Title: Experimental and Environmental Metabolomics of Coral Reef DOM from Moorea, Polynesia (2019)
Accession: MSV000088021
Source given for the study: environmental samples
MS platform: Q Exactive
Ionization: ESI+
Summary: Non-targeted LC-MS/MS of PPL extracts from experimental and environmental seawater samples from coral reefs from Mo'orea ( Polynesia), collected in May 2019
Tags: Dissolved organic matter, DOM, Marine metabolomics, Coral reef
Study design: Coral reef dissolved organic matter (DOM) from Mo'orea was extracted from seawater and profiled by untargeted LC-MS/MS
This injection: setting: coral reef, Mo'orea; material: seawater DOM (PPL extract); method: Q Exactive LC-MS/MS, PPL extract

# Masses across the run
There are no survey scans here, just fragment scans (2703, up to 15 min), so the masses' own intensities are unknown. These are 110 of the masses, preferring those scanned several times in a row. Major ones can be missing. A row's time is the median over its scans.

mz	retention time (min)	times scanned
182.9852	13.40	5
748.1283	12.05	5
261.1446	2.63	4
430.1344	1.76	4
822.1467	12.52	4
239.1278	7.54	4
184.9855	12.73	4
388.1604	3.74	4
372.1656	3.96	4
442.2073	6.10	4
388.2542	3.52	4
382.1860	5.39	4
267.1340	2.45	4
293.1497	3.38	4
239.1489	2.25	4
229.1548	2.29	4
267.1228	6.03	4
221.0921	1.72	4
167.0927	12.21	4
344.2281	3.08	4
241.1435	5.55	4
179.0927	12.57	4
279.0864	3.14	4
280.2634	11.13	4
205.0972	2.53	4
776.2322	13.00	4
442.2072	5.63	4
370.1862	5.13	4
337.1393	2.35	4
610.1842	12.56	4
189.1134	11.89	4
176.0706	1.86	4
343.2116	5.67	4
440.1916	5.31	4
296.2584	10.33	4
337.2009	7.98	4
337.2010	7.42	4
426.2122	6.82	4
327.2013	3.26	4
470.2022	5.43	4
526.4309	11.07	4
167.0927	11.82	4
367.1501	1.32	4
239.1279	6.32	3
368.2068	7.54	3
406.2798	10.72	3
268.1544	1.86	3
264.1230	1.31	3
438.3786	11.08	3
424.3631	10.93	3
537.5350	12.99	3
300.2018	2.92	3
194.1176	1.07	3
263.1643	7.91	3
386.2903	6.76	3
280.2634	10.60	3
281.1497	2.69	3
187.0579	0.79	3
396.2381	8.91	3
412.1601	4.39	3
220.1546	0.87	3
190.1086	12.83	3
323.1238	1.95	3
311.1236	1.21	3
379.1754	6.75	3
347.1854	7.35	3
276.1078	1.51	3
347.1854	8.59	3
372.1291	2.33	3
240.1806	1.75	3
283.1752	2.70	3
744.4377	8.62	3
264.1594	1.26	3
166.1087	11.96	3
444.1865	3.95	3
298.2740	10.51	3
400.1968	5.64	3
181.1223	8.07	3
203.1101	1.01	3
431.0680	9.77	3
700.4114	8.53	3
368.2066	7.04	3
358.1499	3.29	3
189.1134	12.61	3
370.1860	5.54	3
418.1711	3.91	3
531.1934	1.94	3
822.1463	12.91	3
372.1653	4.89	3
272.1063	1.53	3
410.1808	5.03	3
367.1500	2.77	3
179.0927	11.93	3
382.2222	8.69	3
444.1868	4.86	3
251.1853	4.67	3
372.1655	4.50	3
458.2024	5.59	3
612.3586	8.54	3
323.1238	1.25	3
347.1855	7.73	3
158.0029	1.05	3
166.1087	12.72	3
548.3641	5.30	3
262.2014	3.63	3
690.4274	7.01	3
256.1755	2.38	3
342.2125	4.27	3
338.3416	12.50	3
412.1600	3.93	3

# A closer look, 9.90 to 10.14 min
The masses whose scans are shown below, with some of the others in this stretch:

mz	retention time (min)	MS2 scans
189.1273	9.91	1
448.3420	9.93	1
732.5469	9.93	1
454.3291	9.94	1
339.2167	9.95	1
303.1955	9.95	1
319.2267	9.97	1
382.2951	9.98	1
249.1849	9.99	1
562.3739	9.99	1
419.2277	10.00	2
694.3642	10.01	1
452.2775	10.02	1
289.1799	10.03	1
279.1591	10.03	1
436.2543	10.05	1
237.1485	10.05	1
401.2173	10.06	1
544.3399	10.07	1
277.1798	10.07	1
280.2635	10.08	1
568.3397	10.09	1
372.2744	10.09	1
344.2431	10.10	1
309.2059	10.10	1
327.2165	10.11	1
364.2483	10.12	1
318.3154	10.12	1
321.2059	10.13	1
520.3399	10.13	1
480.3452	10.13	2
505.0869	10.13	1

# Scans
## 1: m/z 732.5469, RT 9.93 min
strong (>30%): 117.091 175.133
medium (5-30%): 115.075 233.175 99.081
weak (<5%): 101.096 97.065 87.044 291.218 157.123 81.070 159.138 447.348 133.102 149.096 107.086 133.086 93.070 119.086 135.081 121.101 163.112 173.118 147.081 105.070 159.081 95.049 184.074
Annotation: [M+NH4]+ of C36H74O13; best candidate, uncertain: PPG (12), CC(O)COC(C)COC(C)COC(C)COC(C)COC(C)COC(C)COC(C)COC(C)COC(C)COC(C)COC(C)CO. Likely class: Organooxygen compounds.
Peak formulas, by exact mass:
- 99.081 = C6H11O+
- 101.096 = C6H13O+
- 115.075 = C6H11O2+
- 117.091 = C6H13O2+
- 175.133 = C9H19O3+
- 233.175 = C12H25O4+
Structure candidates for C36H74O13 [M+NH4]+, most likely first:
- 68% PPG (12), CC(O)COC(C)COC(C)COC(C)COC(C)COC(C)COC(C)COC(C)COC(C)COC(C)COC(C)COC(C)CO
- 5% OCCCOCCCOCCCOCCCOCCCOCCCOCCCOCCCOCCCOCCCOCCCOCCCO
- 27% other

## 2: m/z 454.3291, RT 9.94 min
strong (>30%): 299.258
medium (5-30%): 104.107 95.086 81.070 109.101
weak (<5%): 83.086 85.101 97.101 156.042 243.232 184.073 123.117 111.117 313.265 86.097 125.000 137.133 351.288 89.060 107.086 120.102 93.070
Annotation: Likely the lipid LPC O-14:0 (C22H48NO6P, [M+H]+). This scan alone may not settle the call.
Peak formulas, by exact mass:
- 81.070 = C6H9+
- 83.086 = C6H11+
- 85.101 = C6H13+
- 95.086 = C7H11+
- 104.107 = C5H14NO+
- 109.101 = C8H13+
- 299.258 = C18H35O3+

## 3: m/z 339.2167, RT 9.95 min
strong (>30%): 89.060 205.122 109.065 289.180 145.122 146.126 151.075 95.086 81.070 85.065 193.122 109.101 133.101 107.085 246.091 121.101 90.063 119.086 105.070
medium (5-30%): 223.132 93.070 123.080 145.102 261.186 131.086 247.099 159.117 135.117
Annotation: Best ion formula, uncertain: C19H31O5+.
Peak formulas, by exact mass:
- 81.070 = C6H9+
- 85.065 = C5H9O+
- 93.070 = C7H9+
- 95.086 = C7H11+
- 105.070 = C8H9+
- 107.085 = C8H11+
- 109.065 = C7H9O+
- 109.101 = C8H13+
- 119.086 = C9H11+
- 121.101 = C9H13+
- 123.080 = C8H11O+
- 131.086 = C10H11+
- 133.101 = C10H13+
- 135.117 = C10H15+
- 145.102 = C11H13+
- 145.122 = C8H17O2+
- 151.075 = C9H11O2+
- 159.117 = C12H15+
- 193.122 = C12H17O2+
- 205.122 = C13H17O2+
- 289.180 = C18H25O3+

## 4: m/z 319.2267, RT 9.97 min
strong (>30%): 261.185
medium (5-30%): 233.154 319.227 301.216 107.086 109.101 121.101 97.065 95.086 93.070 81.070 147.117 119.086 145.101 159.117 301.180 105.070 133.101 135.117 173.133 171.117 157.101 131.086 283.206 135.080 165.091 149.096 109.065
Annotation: Composition C20H31O3+; not identified further.
Peak formulas, by exact mass:
- 81.070 = C6H9+
- 93.070 = C7H9+
- 95.086 = C7H11+
- 97.065 = C6H9O+
- 105.070 = C8H9+
- 107.086 = C8H11+
- 109.065 = C7H9O+
- 109.101 = C8H13+
- 119.086 = C9H11+
- 121.101 = C9H13+
- 131.086 = C10H11+
- 133.101 = C10H13+
- 135.080 = C9H11O+
- 135.117 = C10H15+
- 145.101 = C11H13+
- 147.117 = C11H15+
- 149.096 = C10H13O+
- 157.101 = C12H13+
- 159.117 = C12H15+
- 165.091 = C10H13O2+
- 171.117 = C13H15+
- 173.133 = C13H17+
- 233.154 = C15H21O2+ loss of C5H10O
- 261.185 = C17H25O2+ loss of C3H6O
- 283.206 = C20H27O+ loss of 2 H2O
- 301.216 = C20H29O2+ loss of H2O
- 319.227 = C20H31O3+ (precursor)

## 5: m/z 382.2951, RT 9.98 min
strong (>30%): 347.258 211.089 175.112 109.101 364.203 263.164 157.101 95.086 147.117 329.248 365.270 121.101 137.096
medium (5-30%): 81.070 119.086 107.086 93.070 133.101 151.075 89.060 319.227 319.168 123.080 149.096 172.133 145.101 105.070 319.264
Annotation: Composition C22H40NO4+; not identified further.
Peak formulas, by exact mass:
- 81.070 = C6H9+
- 93.070 = C7H9+
- 95.086 = C7H11+
- 105.070 = C8H9+
- 107.086 = C8H11+
- 109.101 = C8H13+
- 119.086 = C9H11+
- 121.101 = C9H13+
- 123.080 = C8H11O+
- 133.101 = C10H13+
- 137.096 = C9H13O+
- 145.101 = C11H13+
- 147.117 = C11H15+
- 149.096 = C10H13O+
- 151.075 = C9H11O2+
- 157.101 = C12H13+
- 172.133 = C9H18NO2+
- 175.112 = C12H15O+
- 319.227 = C20H31O3+
- 319.264 = C21H35O2+ loss of CH5NO2
- 329.248 = C22H33O2+ loss of 2 H2O + NH3
- 347.258 = C22H35O3+ loss of H2O + NH3
- 365.270 = C22H37O4+ loss of NH3

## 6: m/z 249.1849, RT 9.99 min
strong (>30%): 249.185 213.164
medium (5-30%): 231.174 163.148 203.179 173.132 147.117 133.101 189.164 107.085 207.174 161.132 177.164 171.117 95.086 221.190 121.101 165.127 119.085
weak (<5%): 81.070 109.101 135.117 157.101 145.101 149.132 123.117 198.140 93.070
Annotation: Ion C16H25O2+, likely [M+H]+ of C16H24O2; structure open.
Peak formulas, by exact mass:
- 81.070 = C6H9+
- 93.070 = C7H9+
- 95.086 = C7H11+
- 107.085 = C8H11+
- 109.101 = C8H13+
- 119.085 = C9H11+
- 121.101 = C9H13+
- 123.117 = C9H15+
- 133.101 = C10H13+
- 135.117 = C10H15+
- 145.101 = C11H13+
- 147.117 = C11H15+
- 149.132 = C11H17+
- 161.132 = C12H17+ loss of C4H8O2
- 163.148 = C12H19+ loss of C4H6O2
- 165.127 = C11H17O+ loss of C5H8O
- 171.117 = C13H15+
- 173.132 = C13H17+ loss of C3H8O2
- 177.164 = C13H21+ loss of C3H4O2
- 189.164 = C14H21+ loss of C2H4O2
- 203.179 = C15H23+ loss of CH2O2
- 207.174 = C14H23O+ loss of C2H2O
- 213.164 = C16H21+ loss of 2 H2O
- 221.190 = C15H25O+ loss of CO
- 231.174 = C16H23O+ loss of H2O
- 249.185 = C16H25O2+ (precursor)

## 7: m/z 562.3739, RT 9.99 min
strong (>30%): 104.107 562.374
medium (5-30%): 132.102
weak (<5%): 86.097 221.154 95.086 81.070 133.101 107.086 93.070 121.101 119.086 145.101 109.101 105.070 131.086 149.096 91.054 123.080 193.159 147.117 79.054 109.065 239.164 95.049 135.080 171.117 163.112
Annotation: Best ion formula, uncertain: C32H52NO7+.
Peak formulas, by exact mass:
- 86.097 = C5H12N+
- 104.107 = C5H14NO+
- 132.102 = C6H14NO2+
- 562.374 = C32H52NO7+ (precursor)

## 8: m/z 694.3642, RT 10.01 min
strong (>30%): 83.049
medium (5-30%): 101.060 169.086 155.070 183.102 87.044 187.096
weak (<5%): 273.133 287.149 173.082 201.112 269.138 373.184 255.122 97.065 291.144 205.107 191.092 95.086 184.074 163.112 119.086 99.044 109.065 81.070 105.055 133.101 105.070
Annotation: Ion C32H56NO15+, likely [M+NH4]+ of C32H52O15; structure open. Likely class: Carboxylic acids and derivatives.
Peak formulas, by exact mass:
- 83.049 = C5H7O+
- 87.044 = C4H7O2+
- 101.060 = C5H9O2+
- 155.070 = C8H11O3+
- 169.086 = C9H13O3+
- 183.102 = C10H15O3+
- 187.096 = C9H15O4+
- 273.133 = C13H21O6+

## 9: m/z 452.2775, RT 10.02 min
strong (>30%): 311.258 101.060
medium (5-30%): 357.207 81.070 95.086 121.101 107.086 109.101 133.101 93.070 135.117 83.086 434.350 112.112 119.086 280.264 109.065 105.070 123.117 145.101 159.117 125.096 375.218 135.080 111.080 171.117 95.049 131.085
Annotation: [M+H]+ of LPE 16:1, C21H42NO7P (rule-based lipid annotation). Double-bond position and branching are not determined.
Peak formulas, by exact mass:
- 81.070 = C6H9+
- 83.086 = C6H11+
- 93.070 = C7H9+
- 95.049 = C6H7O+
- 95.086 = C7H11+
- 101.060 = C5H9O2+
- 105.070 = C8H9+
- 107.086 = C8H11+
- 109.065 = C7H9O+
- 109.101 = C8H13+
- 111.080 = C7H11O+
- 112.112 = C7H14N+
- 119.086 = C9H11+
- 121.101 = C9H13+
- 123.117 = C9H15+
- 125.096 = C8H13O+
- 131.085 = C10H11+
- 133.101 = C10H13+
- 135.080 = C9H11O+
- 135.117 = C10H15+
- 145.101 = C11H13+
- 159.117 = C12H15+
- 171.117 = C13H15+
- 280.264 = C18H34NO+
- 311.258 = C19H35O3+
- 357.207 = C18H32NO4P+•

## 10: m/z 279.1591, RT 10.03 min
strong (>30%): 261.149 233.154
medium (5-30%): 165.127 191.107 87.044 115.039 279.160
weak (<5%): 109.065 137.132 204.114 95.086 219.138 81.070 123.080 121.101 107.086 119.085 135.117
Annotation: Ion C16H23O4+, likely [M+H]+ of C16H22O4; structure open. Likely class: Organooxygen compounds.
Peak formulas, by exact mass:
- 87.044 = C4H7O2+
- 109.065 = C7H9O+
- 115.039 = C5H7O3+
- 165.127 = C11H17O+
- 191.107 = C12H15O2+ loss of C4H8O2
- 233.154 = C15H21O2+ loss of CH2O2
- 261.149 = C16H21O3+ loss of H2O
- 279.160 = C16H23O4+ (precursor)

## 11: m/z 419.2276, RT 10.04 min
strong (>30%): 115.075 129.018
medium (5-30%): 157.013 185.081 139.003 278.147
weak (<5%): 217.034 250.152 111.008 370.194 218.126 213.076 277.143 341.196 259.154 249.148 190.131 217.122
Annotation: Tentatively CCCCOC(=O)COC(=O)CC(O)(CC(=O)OCCCC)C(=O)OCCCC or a related isomer (C20H34O9, [M+H]+). Likely class: Carboxylic acids and derivatives.
Peak formulas, by exact mass:
- 115.075 = C6H11O2+
- 129.018 = C5H5O4+
- 157.013 = C6H5O5+
- 185.081 = C9H13O4+

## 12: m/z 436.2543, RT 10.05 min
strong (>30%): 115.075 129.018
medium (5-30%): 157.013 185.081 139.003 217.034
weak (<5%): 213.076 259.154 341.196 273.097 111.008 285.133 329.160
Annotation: Appears at about the same time as scan 11, and the two masses fit one molecule, C20H34O9, as [M+H]+ there and [M+NH4]+ here. Tentatively CCCCOC(=O)COC(=O)CC(O)(CC(=O)OCCCC)C(=O)OCCCC or a related isomer (C20H34O9, [M+NH4]+).
Peak formulas, by exact mass:
- 115.075 = C6H11O2+
- 129.018 = C5H5O4+
- 157.013 = C6H5O5+
- 185.081 = C9H13O4+
- 213.076 = C10H13O5+
- 217.034 = C8H9O7+

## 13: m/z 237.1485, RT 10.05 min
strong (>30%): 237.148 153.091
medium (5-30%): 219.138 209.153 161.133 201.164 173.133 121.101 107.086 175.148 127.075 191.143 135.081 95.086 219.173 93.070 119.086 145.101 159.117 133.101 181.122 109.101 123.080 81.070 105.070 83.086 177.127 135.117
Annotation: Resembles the [M+H]+ spectrum of Terrecyclic Acid (C=C1C(=O)CC2C3CCC(C(=O)O)C12CC3(C)C, m/z 249.1485); the precursor differs by -C. Likely C14H20O3, observed as [M+H]+. The scaffold is a hypothesis.
Peak formulas, by exact mass:
- 81.070 = C6H9+
- 83.086 = C6H11+
- 93.070 = C7H9+
- 95.086 = C7H11+
- 105.070 = C8H9+
- 107.086 = C8H11+
- 109.101 = C8H13+
- 119.086 = C9H11+
- 121.101 = C9H13+
- 123.080 = C8H11O+
- 133.101 = C10H13+
- 135.081 = C9H11O+
- 135.117 = C10H15+
- 145.101 = C11H13+ loss of C3H8O3
- 153.091 = C9H13O2+ loss of C5H8O
- 159.117 = C12H15+ loss of C2H6O3
- 161.133 = C12H17+ loss of C2H4O3
- 173.133 = C13H17+ loss of CH2O2 + H2O
- 175.148 = C13H19+ loss of CH2O3
- 177.127 = C12H17O+ loss of C2H4O2
- 191.143 = C13H19O+ loss of CH2O2
- 209.153 = C13H21O2+ loss of CO
- 219.138 = C14H19O2+ loss of H2O
- 237.148 = C14H21O3+ (precursor)

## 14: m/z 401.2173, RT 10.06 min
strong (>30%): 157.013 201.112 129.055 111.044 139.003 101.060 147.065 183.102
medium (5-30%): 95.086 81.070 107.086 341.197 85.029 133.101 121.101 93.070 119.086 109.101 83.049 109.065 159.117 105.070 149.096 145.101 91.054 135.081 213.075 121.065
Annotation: Best ion formula, uncertain: C20H33O8+.
Peak formulas, by exact mass:
- 81.070 = C6H9+
- 83.049 = C5H7O+
- 85.029 = C4H5O2+
- 91.054 = C7H7+
- 93.070 = C7H9+
- 95.086 = C7H11+
- 101.060 = C5H9O2+
- 105.070 = C8H9+
- 107.086 = C8H11+
- 109.065 = C7H9O+
- 109.101 = C8H13+
- 111.044 = C6H7O2+
- 119.086 = C9H11+
- 121.065 = C8H9O+
- 121.101 = C9H13+
- 129.055 = C6H9O3+
- 133.101 = C10H13+
- 135.081 = C9H11O+
- 145.101 = C11H13+
- 147.065 = C6H11O4+
- 149.096 = C10H13O+
- 157.013 = C6H5O5+
- 159.117 = C12H15+
- 183.102 = C10H15O3+
- 201.112 = C10H17O4+
- 213.075 = C10H13O5+

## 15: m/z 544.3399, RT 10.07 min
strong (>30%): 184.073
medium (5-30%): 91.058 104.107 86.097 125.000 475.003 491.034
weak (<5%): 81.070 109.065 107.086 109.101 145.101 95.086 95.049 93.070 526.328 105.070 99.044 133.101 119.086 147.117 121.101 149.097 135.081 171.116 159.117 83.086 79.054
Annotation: LPC 20:4, C28H50NO7P, [M+H]+; lysophosphatidylcholine by its class-specific fragments. Double-bond position and branching are not determined.
Peak formulas, by exact mass:
- 86.097 = C5H12N+
- 104.107 = C5H14NO+
- 125.000 = C2H6O4P+
- 184.073 = C5H15NO4P+

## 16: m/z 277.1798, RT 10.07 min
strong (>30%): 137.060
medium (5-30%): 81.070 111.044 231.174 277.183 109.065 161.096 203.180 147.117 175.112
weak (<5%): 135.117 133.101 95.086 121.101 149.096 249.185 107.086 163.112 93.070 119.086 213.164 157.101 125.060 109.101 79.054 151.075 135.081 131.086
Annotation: Composition C17H25O3+; not identified further.
Peak formulas, by exact mass:
- 81.070 = C6H9+
- 95.086 = C7H11+
- 109.065 = C7H9O+
- 111.044 = C6H7O2+
- 121.101 = C9H13+
- 133.101 = C10H13+
- 135.117 = C10H15+
- 137.060 = C8H9O2+
- 147.117 = C11H15+
- 161.096 = C11H13O+
- 175.112 = C12H15O+
- 203.180 = C15H23+ loss of C2H2O3
- 231.174 = C16H23O+ loss of CH2O2
- 277.183 = C17H25O3+ (precursor)

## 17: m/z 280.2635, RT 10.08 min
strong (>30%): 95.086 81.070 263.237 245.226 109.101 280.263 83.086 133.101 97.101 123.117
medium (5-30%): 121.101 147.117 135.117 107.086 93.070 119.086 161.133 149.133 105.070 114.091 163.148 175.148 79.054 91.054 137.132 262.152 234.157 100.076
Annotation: Composition C18H34NO+; not identified further. Likely class: Fatty Acyls.
Peak formulas, by exact mass:
- 79.054 = C6H7+
- 81.070 = C6H9+
- 83.086 = C6H11+
- 91.054 = C7H7+
- 93.070 = C7H9+
- 95.086 = C7H11+
- 97.101 = C7H13+
- 100.076 = C5H10NO+
- 105.070 = C8H9+
- 107.086 = C8H11+
- 109.101 = C8H13+
- 114.091 = C6H12NO+
- 119.086 = C9H11+
- 121.101 = C9H13+
- 123.117 = C9H15+
- 133.101 = C10H13+
- 135.117 = C10H15+
- 137.132 = C10H17+
- 147.117 = C11H15+
- 149.133 = C11H17+
- 163.148 = C12H19+
- 245.226 = C18H29+ loss of H2O + NH3
- 263.237 = C18H31O+ loss of NH3
- 280.263 = C18H34NO+ (precursor)

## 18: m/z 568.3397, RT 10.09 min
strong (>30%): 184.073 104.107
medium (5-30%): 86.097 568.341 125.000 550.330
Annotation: LPC 22:6, C30H50NO7P, [M+H]+; lysophosphatidylcholine by its class-specific fragments. Double-bond position and branching are not determined.
Peak formulas, by exact mass:
- 86.097 = C5H12N+
- 104.107 = C5H14NO+
- 125.000 = C2H6O4P+
- 184.073 = C5H15NO4P+
- 550.330 = C30H49NO6P+ loss of H2O
- 568.341 = C30H51NO7P+ (precursor)

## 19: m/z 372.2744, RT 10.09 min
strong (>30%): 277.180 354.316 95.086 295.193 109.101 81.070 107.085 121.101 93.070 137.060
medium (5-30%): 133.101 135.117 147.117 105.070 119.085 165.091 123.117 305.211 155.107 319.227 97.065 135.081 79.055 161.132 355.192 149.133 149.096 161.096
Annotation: Ion C20H38NO5+, likely [M+NH4]+ of C20H34O5; structure open.
Peak formulas, by exact mass:
- 79.055 = C6H7+
- 81.070 = C6H9+
- 93.070 = C7H9+
- 95.086 = C7H11+
- 97.065 = C6H9O+
- 105.070 = C8H9+
- 107.085 = C8H11+
- 109.101 = C8H13+
- 119.085 = C9H11+
- 121.101 = C9H13+
- 123.117 = C9H15+
- 133.101 = C10H13+
- 135.081 = C9H11O+
- 135.117 = C10H15+
- 137.060 = C8H9O2+
- 147.117 = C11H15+
- 149.096 = C10H13O+
- 149.133 = C11H17+
- 155.107 = C9H15O2+
- 161.096 = C11H13O+
- 161.132 = C12H17+
- 165.091 = C10H13O2+
- 277.180 = C17H25O3+
- 305.211 = C19H29O3+
- 319.227 = C20H31O3+ loss of 2 H2O + NH3

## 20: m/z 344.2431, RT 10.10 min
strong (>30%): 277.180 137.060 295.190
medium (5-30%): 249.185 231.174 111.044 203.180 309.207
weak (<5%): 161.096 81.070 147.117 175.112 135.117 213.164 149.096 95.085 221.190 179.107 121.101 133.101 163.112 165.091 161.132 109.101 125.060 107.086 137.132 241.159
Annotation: Composition C18H34NO5+; not identified further.
Peak formulas, by exact mass:
- 81.070 = C6H9+
- 111.044 = C6H7O2+
- 137.060 = C8H9O2+
- 147.117 = C11H15+
- 161.096 = C11H13O+
- 175.112 = C12H15O+
- 203.180 = C15H23+
- 231.174 = C16H23O+
- 249.185 = C16H25O2+
- 277.180 = C17H25O3+
- 295.190 = C17H27O4+
- 309.207 = C18H29O4+ loss of H2O + NH3

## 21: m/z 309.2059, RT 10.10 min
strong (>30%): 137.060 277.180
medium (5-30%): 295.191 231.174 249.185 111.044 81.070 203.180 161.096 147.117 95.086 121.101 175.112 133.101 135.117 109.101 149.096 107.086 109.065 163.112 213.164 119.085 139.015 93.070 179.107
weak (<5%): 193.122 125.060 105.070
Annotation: Ion C18H29O4+, likely [M+H]+ of C18H28O4; structure open.
Peak formulas, by exact mass:
- 81.070 = C6H9+
- 93.070 = C7H9+
- 95.086 = C7H11+
- 105.070 = C8H9+
- 107.086 = C8H11+
- 109.065 = C7H9O+
- 109.101 = C8H13+
- 111.044 = C6H7O2+
- 119.085 = C9H11+
- 121.101 = C9H13+
- 125.060 = C7H9O2+
- 133.101 = C10H13+
- 135.117 = C10H15+
- 137.060 = C8H9O2+
- 147.117 = C11H15+
- 149.096 = C10H13O+
- 161.096 = C11H13O+
- 163.112 = C11H15O+
- 175.112 = C12H15O+
- 179.107 = C11H15O2+
- 193.122 = C12H17O2+
- 203.180 = C15H23+
- 213.164 = C16H21+
- 231.174 = C16H23O+ loss of C2H6O3
- 249.185 = C16H25O2+ loss of C2H4O2
- 277.180 = C17H25O3+ loss of CH4O
- 295.191 = C17H27O4+ loss of CH2

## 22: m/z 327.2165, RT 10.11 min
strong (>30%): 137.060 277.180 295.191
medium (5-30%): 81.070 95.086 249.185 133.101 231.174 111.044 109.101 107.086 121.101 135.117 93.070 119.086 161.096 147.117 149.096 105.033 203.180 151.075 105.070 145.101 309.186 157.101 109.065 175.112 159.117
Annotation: Ion C18H31O5+, likely [M+H]+ of C18H30O5; structure open.
Peak formulas, by exact mass:
- 81.070 = C6H9+
- 93.070 = C7H9+
- 95.086 = C7H11+
- 105.033 = C7H5O+
- 105.070 = C8H9+
- 107.086 = C8H11+
- 109.065 = C7H9O+
- 109.101 = C8H13+
- 111.044 = C6H7O2+
- 119.086 = C9H11+
- 121.101 = C9H13+
- 133.101 = C10H13+
- 135.117 = C10H15+
- 137.060 = C8H9O2+
- 145.101 = C11H13+
- 147.117 = C11H15+
- 149.096 = C10H13O+
- 151.075 = C9H11O2+
- 157.101 = C12H13+
- 159.117 = C12H15+
- 161.096 = C11H13O+
- 175.112 = C12H15O+
- 203.180 = C15H23+
- 231.174 = C16H23O+
- 249.185 = C16H25O2+ loss of C2H6O3
- 277.180 = C17H25O3+
- 295.191 = C17H27O4+ loss of CH4O
Structure candidates for C18H30O5 [M+H]+, most likely first:
- 41% 11-(2-methoxy-3,4-dimethyl-5-oxofuran-2-yl)undecanoic acid, COC1(CCCCCCCCCCC(=O)O)OC(=O)C(C)=C1C
- 11% COC(=O)CCCCCCCCCCC1(O)OC(=O)C(C)=C1C
- 48% other

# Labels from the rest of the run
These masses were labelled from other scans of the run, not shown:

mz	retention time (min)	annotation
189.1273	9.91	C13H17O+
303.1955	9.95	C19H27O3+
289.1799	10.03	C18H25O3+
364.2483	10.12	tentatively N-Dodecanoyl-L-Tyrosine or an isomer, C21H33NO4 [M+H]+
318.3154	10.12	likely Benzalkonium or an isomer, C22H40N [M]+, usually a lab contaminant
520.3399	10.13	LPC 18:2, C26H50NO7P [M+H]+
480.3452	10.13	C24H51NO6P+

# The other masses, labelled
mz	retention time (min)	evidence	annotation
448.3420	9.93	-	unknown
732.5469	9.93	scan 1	tentatively PPG (12), C36H74O13 [M+NH4]+, usually a lab contaminant
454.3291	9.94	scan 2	likely LPC O-14:0, C22H48NO6P [M+H]+
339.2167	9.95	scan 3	tentatively C19H31O5+
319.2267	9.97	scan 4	C20H31O3+
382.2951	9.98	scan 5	C22H40NO4+
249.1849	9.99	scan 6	probably C16H24O2 [M+H]+
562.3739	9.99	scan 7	tentatively C32H52NO7+
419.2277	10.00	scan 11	tentatively CCCCOC(=O)COC(=O)CC(O)(CC(=O)OCCCC)C(=O)OCCCC or an isomer, C20H34O9 [M+H]+, usually a lab contaminant
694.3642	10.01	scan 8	probably C32H52O15 [M+NH4]+
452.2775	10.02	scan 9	LPE 16:1, C21H42NO7P [M+H]+
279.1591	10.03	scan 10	probably C16H22O4 [M+H]+
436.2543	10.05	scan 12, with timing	probably [M+NH4]+ of the molecule that gives 419.2277 (C20H34O9), usually a lab contaminant
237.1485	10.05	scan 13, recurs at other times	probably C14H20O3 [M+H]+ (perhaps background, or a peak's tail)
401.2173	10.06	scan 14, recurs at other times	tentatively C20H33O8+ (perhaps background, or a peak's tail)
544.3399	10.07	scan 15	LPC 20:4, C28H50NO7P [M+H]+
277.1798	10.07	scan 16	C17H25O3+
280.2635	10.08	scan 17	C18H34NO+
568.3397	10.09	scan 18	LPC 22:6, C30H50NO7P [M+H]+
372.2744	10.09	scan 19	probably C20H34O5 [M+NH4]+
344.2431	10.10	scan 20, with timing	probably [M+NH4]+ of the molecule that gives 327.2165 (C18H30O5)
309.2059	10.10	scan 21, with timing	probably [M+H-H2O]+ of the molecule that gives 327.2165 (C18H30O5)
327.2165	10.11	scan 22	probably C18H30O5 [M+H]+
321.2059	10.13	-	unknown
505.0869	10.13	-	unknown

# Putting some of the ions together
- At 10.00 min, 2 masses probably come from one molecule, tentatively CCCCOC(=O)COC(=O)CC(O)(CC(=O)OCCCC)C(=O)OCCCC or an isomer (C20H34O9), usually a lab contaminant: 419.2277 [M+H]+ and 436.2543 [M+NH4]+.
- At 10.11 min, 3 masses probably come from one molecule, C18H30O5: 327.2165 [M+H]+, 344.2431 [M+NH4]+ and 309.2059 [M+H-H2O]+.